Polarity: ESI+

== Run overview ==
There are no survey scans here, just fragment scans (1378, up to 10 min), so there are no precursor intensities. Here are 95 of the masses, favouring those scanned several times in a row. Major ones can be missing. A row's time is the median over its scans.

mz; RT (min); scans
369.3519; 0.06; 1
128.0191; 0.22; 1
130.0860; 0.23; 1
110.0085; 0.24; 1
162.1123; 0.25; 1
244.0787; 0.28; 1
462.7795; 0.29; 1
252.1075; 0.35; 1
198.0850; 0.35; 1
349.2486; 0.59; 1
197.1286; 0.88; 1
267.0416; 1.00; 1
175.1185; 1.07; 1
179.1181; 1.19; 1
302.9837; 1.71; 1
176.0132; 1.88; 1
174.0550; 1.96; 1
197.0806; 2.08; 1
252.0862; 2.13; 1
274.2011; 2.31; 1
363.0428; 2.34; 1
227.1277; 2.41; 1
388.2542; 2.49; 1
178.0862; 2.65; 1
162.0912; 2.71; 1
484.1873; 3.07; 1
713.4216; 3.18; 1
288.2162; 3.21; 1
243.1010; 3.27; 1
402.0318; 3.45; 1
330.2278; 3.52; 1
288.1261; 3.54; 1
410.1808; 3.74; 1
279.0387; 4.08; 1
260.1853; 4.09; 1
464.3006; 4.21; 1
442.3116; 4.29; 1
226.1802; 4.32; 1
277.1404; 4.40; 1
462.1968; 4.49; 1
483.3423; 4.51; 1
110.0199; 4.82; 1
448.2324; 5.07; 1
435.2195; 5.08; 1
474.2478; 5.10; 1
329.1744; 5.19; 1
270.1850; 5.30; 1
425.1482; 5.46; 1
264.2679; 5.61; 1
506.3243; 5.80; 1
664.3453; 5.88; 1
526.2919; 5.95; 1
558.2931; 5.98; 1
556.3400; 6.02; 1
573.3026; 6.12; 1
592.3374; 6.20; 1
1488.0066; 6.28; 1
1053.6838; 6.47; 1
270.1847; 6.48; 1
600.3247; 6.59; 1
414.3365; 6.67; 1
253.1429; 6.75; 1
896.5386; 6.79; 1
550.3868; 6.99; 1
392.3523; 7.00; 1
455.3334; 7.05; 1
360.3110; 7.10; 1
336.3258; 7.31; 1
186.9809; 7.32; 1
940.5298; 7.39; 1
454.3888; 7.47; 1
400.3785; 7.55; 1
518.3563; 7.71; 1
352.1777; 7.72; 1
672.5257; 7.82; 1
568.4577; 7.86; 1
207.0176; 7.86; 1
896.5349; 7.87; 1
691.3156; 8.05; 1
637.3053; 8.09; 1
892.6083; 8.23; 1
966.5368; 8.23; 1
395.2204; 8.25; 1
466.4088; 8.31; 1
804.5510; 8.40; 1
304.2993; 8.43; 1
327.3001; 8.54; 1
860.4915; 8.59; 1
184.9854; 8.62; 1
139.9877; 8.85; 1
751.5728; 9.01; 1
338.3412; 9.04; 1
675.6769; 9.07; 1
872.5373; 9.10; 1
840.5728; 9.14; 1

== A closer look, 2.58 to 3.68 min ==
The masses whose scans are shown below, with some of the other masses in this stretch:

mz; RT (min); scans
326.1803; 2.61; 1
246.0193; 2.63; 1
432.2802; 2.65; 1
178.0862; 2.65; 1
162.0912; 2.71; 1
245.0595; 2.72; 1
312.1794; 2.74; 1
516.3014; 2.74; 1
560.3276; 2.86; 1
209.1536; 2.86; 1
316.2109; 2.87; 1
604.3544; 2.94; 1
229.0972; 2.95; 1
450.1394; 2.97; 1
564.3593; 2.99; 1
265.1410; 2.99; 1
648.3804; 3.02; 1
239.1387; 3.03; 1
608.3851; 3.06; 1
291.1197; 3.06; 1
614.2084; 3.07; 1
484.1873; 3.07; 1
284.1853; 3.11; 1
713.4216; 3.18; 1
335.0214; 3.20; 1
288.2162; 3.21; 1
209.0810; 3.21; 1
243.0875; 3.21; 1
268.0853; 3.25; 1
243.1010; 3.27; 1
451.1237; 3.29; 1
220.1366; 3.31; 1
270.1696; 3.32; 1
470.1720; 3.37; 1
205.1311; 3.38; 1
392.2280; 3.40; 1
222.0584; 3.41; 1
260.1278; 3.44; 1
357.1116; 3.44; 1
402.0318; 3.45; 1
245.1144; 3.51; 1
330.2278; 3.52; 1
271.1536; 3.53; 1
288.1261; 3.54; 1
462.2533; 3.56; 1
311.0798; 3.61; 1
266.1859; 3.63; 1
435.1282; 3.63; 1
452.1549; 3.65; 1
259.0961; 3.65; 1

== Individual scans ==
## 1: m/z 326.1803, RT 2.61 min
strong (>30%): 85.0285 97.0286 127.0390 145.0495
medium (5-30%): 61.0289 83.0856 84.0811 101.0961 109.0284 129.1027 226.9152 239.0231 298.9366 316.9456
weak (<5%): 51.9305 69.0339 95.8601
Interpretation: C13H28NO8+; most likely C13H24O8 as [M+NH4]+. No structure assigned. Estimated probability 0.95.
Assigned peaks:
61.0289 C2H5O2+
69.0339 C4H5O+
83.0856 C6H11+
85.0285 C4H5O2+
97.0286 C5H5O2+
101.0961 C6H13O+
109.0284 C6H5O2+
127.0390 C6H7O3+
145.0495 C6H9O4+

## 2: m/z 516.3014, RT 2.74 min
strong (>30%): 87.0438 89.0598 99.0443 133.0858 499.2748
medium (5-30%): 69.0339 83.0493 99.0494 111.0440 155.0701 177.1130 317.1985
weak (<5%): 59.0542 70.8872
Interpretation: Best ion formula, uncertain: C22H46NO12+. Estimated probability 0.69.
Assigned peaks:
69.0339 C4H5O+
83.0493 C5H7O+
87.0438 C4H7O2+
89.0598 C4H9O2+
99.0443 C5H7O2+
111.0440 C6H7O2+
133.0858 C6H13O3+
155.0701 C8H11O3+
177.1130 C8H17O4+
499.2748 C22H43O12+ (NH3 lost)
Structure candidates for C22H42O12 [M+NH4]+, most likely first:
OCCOCCOCCOCCOC1COC2C(OCCOCCOCCOCCO)COC12, p=28%
O=C(CCCCC(=O)OCCOCCOCCOCCO)OCCOCCOCCOCCO, p=6%
OCCOCCOCCOCCOCCOC1COC2C(OCCOCCOCCO)COC12 (in silico), p=3%
not listed, p=63%

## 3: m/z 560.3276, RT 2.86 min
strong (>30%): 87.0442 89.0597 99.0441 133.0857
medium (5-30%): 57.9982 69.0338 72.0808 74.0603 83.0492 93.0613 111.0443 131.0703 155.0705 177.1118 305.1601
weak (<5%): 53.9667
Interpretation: C24H50NO13+; most likely C24H46O13 as [M+NH4]+. No structure assigned. Estimated probability 0.95.
Assigned peaks:
69.0338 C4H5O+
83.0492 C5H7O+
87.0442 C4H7O2+
89.0597 C4H9O2+
99.0441 C5H7O2+
111.0443 C6H7O2+
131.0703 C6H11O3+
133.0857 C6H13O3+
155.0705 C8H11O3+
177.1118 C8H17O4+
305.1601 C14H25O7+

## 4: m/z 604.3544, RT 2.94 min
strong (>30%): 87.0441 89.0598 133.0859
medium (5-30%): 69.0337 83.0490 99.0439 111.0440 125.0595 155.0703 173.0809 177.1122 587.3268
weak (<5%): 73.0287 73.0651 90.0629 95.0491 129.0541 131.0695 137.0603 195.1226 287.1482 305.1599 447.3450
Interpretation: C26H54NO14+; most likely C26H50O14 as [M+NH4]+. No structure assigned. Estimated probability 0.96.
Assigned peaks:
69.0337 C4H5O+
83.0490 C5H7O+
87.0441 C4H7O2+
89.0598 C4H9O2+
99.0439 C5H7O2+
111.0440 C6H7O2+
125.0595 C7H9O2+
133.0859 C6H13O3+
155.0703 C8H11O3+
173.0809 C8H13O4+
177.1122 C8H17O4+
587.3268 C26H51O14+ (NH3 lost)

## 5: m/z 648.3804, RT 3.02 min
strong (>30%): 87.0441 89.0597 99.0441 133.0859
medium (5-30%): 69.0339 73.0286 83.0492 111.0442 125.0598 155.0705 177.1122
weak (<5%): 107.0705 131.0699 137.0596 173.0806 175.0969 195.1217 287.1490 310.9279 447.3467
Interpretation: C28H58NO15+; most likely C28H54O15 as [M+NH4]+. No structure assigned. Estimated probability 0.95.
Assigned peaks:
69.0339 C4H5O+
73.0286 C3H5O2+
83.0492 C5H7O+
87.0441 C4H7O2+
89.0597 C4H9O2+
99.0441 C5H7O2+
111.0442 C6H7O2+
125.0598 C7H9O2+
131.0699 C6H11O3+
133.0859 C6H13O3+
155.0705 C8H11O3+
177.1122 C8H17O4+
Structure candidates for C28H54O15 [M+NH4]+, most likely first:
OCCOCCOCCOCCOCCOCCOC1COC2C(OCCOCCOCCOCCOCCO)COC12 (in silico), p=14%
not listed, p=86%

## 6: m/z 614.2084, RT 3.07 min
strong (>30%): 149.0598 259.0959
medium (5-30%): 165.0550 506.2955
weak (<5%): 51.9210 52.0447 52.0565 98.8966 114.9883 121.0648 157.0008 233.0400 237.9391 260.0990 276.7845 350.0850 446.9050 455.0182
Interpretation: C27H36NO15+; most likely C27H32O15 as [M+NH4]+. No structure assigned. Estimated probability 0.97.
Assigned peaks:
121.0648 C8H9O+
149.0598 C9H9O2+
165.0550 C9H9O3+
259.0959 C15H15O4+

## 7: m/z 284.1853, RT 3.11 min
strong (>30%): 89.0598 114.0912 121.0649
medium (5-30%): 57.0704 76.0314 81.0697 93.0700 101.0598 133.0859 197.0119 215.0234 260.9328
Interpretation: Ion formula C15H26NO4+; adduct and structure open. Estimated probability 0.99.
Assigned peaks:
57.0704 C4H9+
76.0314 C6H4+•
81.0697 C6H9+
93.0700 C7H9+
101.0598 C5H9O2+
114.0912 C6H12NO+
121.0649 C8H9O+

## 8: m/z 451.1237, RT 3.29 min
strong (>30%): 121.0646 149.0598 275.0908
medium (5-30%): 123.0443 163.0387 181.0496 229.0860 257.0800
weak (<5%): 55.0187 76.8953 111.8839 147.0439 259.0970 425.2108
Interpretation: C21H23O11+; most likely C21H22O11 as [M+H]+. No structure assigned. Estimated probability 0.98.
Assigned peaks:
121.0646 C8H9O+
123.0443 C7H7O2+
149.0598 C9H9O2+
163.0387 C9H7O3+
181.0496 C9H9O4+
229.0860 C14H13O3+
257.0800 C15H13O4+
275.0908 C15H15O5+

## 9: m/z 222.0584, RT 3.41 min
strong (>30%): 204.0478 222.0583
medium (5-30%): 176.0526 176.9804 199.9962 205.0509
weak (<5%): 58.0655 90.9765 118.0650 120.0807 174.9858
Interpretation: Ion formula C11H12NO2S+; adduct and structure open. Estimated probability 0.97.
Assigned peaks:
176.0526 C10H10NS+ (CH2O2 lost)
204.0478 C11H10NOS+ (H2O lost)
222.0583 C11H12NO2S+ (precursor)
Structure candidates for C11H11NO2S [M+H]+, most likely first:
4-(1,3-benzothiazol-2-yl)butanoic acid, O=C(O)CCCc1nc2ccccc2s1, p=25%
not listed, p=75%

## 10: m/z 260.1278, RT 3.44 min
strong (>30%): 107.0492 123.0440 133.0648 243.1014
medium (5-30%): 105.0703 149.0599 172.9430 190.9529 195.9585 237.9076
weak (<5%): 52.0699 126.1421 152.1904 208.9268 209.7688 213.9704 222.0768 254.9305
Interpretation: Ion formula C15H18NO3+; adduct and structure open. Estimated probability 1.00.
Assigned peaks:
105.0703 C8H9+
107.0492 C7H7O+
123.0440 C7H7O2+
133.0648 C9H9O+
149.0599 C9H9O2+
243.1014 C15H15O3+ (NH3 lost)

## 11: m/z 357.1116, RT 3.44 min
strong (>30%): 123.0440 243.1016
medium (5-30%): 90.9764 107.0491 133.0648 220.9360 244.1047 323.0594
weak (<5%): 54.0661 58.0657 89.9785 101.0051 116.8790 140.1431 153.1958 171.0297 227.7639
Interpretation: Ion formula C15H21N2O6S+; adduct and structure open. Another ion of the same compound would help confirm this.

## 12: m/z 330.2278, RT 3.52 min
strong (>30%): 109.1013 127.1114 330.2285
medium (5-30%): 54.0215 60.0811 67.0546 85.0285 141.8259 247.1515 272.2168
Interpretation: Ion formula C17H32NO5+; adduct and structure open. Estimated probability 1.00.
Assigned peaks:
60.0811 C3H10N+
67.0546 C5H7+
85.0285 C4H5O2+
109.1013 C8H13+
127.1114 C8H15O+
330.2285 C17H32NO5+ (precursor)

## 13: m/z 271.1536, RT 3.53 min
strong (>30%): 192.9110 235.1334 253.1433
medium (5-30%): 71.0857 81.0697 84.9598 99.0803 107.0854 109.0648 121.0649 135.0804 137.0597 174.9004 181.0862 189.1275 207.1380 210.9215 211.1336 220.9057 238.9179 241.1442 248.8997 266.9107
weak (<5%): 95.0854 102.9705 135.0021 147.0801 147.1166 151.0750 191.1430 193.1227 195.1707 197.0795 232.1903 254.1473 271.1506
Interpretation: C14H23O5+; most likely C14H22O5 as [M+H]+. No structure assigned. Estimated probability 0.91.
Assigned peaks:
71.0857 C5H11+
81.0697 C6H9+
99.0803 C6H11O+
107.0854 C8H11+
109.0648 C7H9O+
121.0649 C8H9O+
135.0804 C9H11O+
137.0597 C8H9O2+
147.0801 C10H11O+
147.1166 C11H15+
181.0862 C10H13O3+ (C4H10O2 lost)
189.1275 C13H17O+
191.1430 C13H19O+ (CH4O4 lost)
193.1227 C12H17O2+ (C2H6O3 lost)
207.1380 C13H19O2+ (CH2O2 + H2O lost)
211.1336 C12H19O3+ (C2H4O2 lost)
235.1334 C14H19O3+ (2 H2O lost)
241.1442 C13H21O4+ (CH2O lost)
253.1433 C14H21O4+ (H2O lost)

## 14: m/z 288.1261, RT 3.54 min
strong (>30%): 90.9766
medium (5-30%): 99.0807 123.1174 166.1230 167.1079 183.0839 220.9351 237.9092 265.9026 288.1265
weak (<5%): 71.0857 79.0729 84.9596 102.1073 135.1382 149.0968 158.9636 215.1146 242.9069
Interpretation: By mass alone: 166.1230 C10H16NO+, 123.1174 C9H15+, 99.0807 C6H11O+.

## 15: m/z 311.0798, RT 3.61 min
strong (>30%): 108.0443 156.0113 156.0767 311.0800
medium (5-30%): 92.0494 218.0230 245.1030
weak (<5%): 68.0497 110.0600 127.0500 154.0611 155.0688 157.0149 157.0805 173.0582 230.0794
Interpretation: Putatively Sulfadimethoxine (C12H14N4O4S, [M+H]+): n1c(NS(=O)(=O)c2ccc(N)cc2)cc(OC)nc1OC Alternative with the same formula: Sulfadoxine (COc1ncnc(NS(=O)(=O)c2ccc(N)cc2)c1OC).
Assigned peaks:
92.0494 C6H6N+
108.0443 C6H6NO+
110.0600 C6H8NO+
127.0500 C5H7N2O2+
154.0611 C6H8N3O2+
156.0113 C6H6NO2S+
156.0767 C6H10N3O2+
218.0230 C6H8N3O4S+ (C6H7N lost)
245.1030 C12H13N4O2+ (H2O2S lost)
311.0800 C12H15N4O4S+ (precursor)

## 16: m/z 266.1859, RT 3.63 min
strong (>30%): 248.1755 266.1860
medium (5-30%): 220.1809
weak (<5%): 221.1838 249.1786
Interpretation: C14H24N3O2+; most likely C14H23N3O2 as [M+H]+. No structure assigned. Estimated probability 0.87.
Assigned peaks:
220.1809 C13H22N3+ (CH2O2 lost)
248.1755 C14H22N3O+ (H2O lost)
266.1860 C14H24N3O2+ (precursor)

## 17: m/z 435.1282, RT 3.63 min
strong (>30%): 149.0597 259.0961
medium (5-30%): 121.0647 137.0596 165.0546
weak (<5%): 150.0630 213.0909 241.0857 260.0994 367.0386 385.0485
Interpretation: Ion formula C21H23O10+; adduct and structure open. Estimated probability 1.00.
Assigned peaks:
121.0647 C8H9O+
137.0596 C8H9O2+
149.0597 C9H9O2+
165.0546 C9H9O3+
241.0857 C15H13O3+
259.0961 C15H15O4+

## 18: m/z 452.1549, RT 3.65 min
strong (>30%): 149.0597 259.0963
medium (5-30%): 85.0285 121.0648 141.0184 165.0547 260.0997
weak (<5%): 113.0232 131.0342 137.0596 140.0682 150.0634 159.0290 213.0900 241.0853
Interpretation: C21H26NO10+; most likely C21H22O10 as [M+NH4]+. No structure assigned. Estimated probability 0.97.
Assigned peaks:
85.0285 C4H5O2+
113.0232 C5H5O3+
121.0648 C8H9O+
131.0342 C5H7O4+
141.0184 C6H5O4+
149.0597 C9H9O2+
165.0547 C9H9O3+
259.0963 C15H15O4+
Structure candidates for C21H22O10 [M+NH4]+, most likely first:
CC(C(=O)c1ccc(OC2OC(C(=O)O)C(O)C(O)C2O)cc1O)c1ccc(O)cc1, p=16%
O=C(CCc1ccccc1O)c1cc(O)ccc1OC1OC(C(=O)O)C(O)C(O)C1O, p=5%
O=C(CCc1ccccc1O)c1cc(OC2OC(C(=O)O)C(O)C(O)C2O)ccc1O, p=4%
not listed, p=75%

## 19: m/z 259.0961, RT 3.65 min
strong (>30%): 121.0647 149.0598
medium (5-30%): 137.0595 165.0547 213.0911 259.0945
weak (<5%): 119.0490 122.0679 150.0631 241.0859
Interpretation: Ion formula C15H15O4+; adduct and structure open. Estimated probability 1.00.
Assigned peaks:
121.0647 C8H9O+
137.0595 C8H9O2+
149.0598 C9H9O2+
165.0547 C9H9O3+ (C6H6O lost)
213.0911 C14H13O2+ (CH2O2 lost)
259.0945 C15H15O4+ (precursor)

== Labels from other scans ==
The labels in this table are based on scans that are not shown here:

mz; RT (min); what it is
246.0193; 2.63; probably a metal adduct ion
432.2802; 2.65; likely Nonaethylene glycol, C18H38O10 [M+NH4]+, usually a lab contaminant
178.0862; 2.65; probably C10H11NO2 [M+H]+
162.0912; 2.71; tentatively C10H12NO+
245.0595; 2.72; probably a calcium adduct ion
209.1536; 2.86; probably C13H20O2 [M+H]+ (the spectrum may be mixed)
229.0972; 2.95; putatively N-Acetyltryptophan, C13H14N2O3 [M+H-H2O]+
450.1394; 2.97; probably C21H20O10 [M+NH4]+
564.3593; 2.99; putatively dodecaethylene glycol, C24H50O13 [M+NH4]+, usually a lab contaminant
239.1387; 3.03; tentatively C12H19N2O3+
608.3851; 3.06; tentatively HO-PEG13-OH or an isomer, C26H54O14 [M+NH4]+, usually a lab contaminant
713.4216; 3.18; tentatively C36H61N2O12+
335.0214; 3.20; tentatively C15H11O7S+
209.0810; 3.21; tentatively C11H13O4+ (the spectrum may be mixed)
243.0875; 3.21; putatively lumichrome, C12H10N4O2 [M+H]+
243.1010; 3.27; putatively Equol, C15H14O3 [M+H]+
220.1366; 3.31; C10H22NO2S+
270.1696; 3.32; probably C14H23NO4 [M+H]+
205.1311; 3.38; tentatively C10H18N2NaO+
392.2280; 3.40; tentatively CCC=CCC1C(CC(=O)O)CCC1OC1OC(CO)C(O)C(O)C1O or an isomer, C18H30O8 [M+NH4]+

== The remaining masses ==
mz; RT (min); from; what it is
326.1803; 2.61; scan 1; probably C13H24O8 [M+NH4]+
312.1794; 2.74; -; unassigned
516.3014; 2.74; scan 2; tentatively C22H46NO12+
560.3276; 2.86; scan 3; probably C24H46O13 [M+NH4]+
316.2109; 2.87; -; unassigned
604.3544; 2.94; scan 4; probably C26H50O14 [M+NH4]+
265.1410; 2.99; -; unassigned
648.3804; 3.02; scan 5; probably C28H54O15 [M+NH4]+
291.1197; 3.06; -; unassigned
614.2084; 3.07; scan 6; probably C27H32O15 [M+NH4]+
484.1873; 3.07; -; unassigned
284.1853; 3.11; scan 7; C15H26NO4+
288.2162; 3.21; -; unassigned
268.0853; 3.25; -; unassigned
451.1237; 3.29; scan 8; probably C21H22O11 [M+H]+
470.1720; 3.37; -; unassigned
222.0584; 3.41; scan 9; C11H12NO2S+
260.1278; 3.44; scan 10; C15H18NO3+
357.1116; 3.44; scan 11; probably C15H21N2O6S+
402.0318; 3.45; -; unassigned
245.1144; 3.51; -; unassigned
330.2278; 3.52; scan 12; C17H32NO5+
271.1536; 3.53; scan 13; probably C14H22O5 [M+H]+
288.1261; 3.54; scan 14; unassigned
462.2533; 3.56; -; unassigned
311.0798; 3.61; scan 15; putatively Sulfadimethoxine or an isomer, C12H14N4O4S [M+H]+, often an added standard
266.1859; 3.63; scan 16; probably C14H23N3O2 [M+H]+
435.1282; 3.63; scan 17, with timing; probably [M+H]+ of the molecule that gives 452.1549 (C21H22O10)
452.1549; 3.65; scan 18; probably C21H22O10 [M+NH4]+
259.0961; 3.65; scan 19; C15H15O4+

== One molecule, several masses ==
- At 3.65 min, 2 masses probably come from one molecule, C21H22O10: 452.1549 [M+NH4]+ and 435.1282 [M+H]+.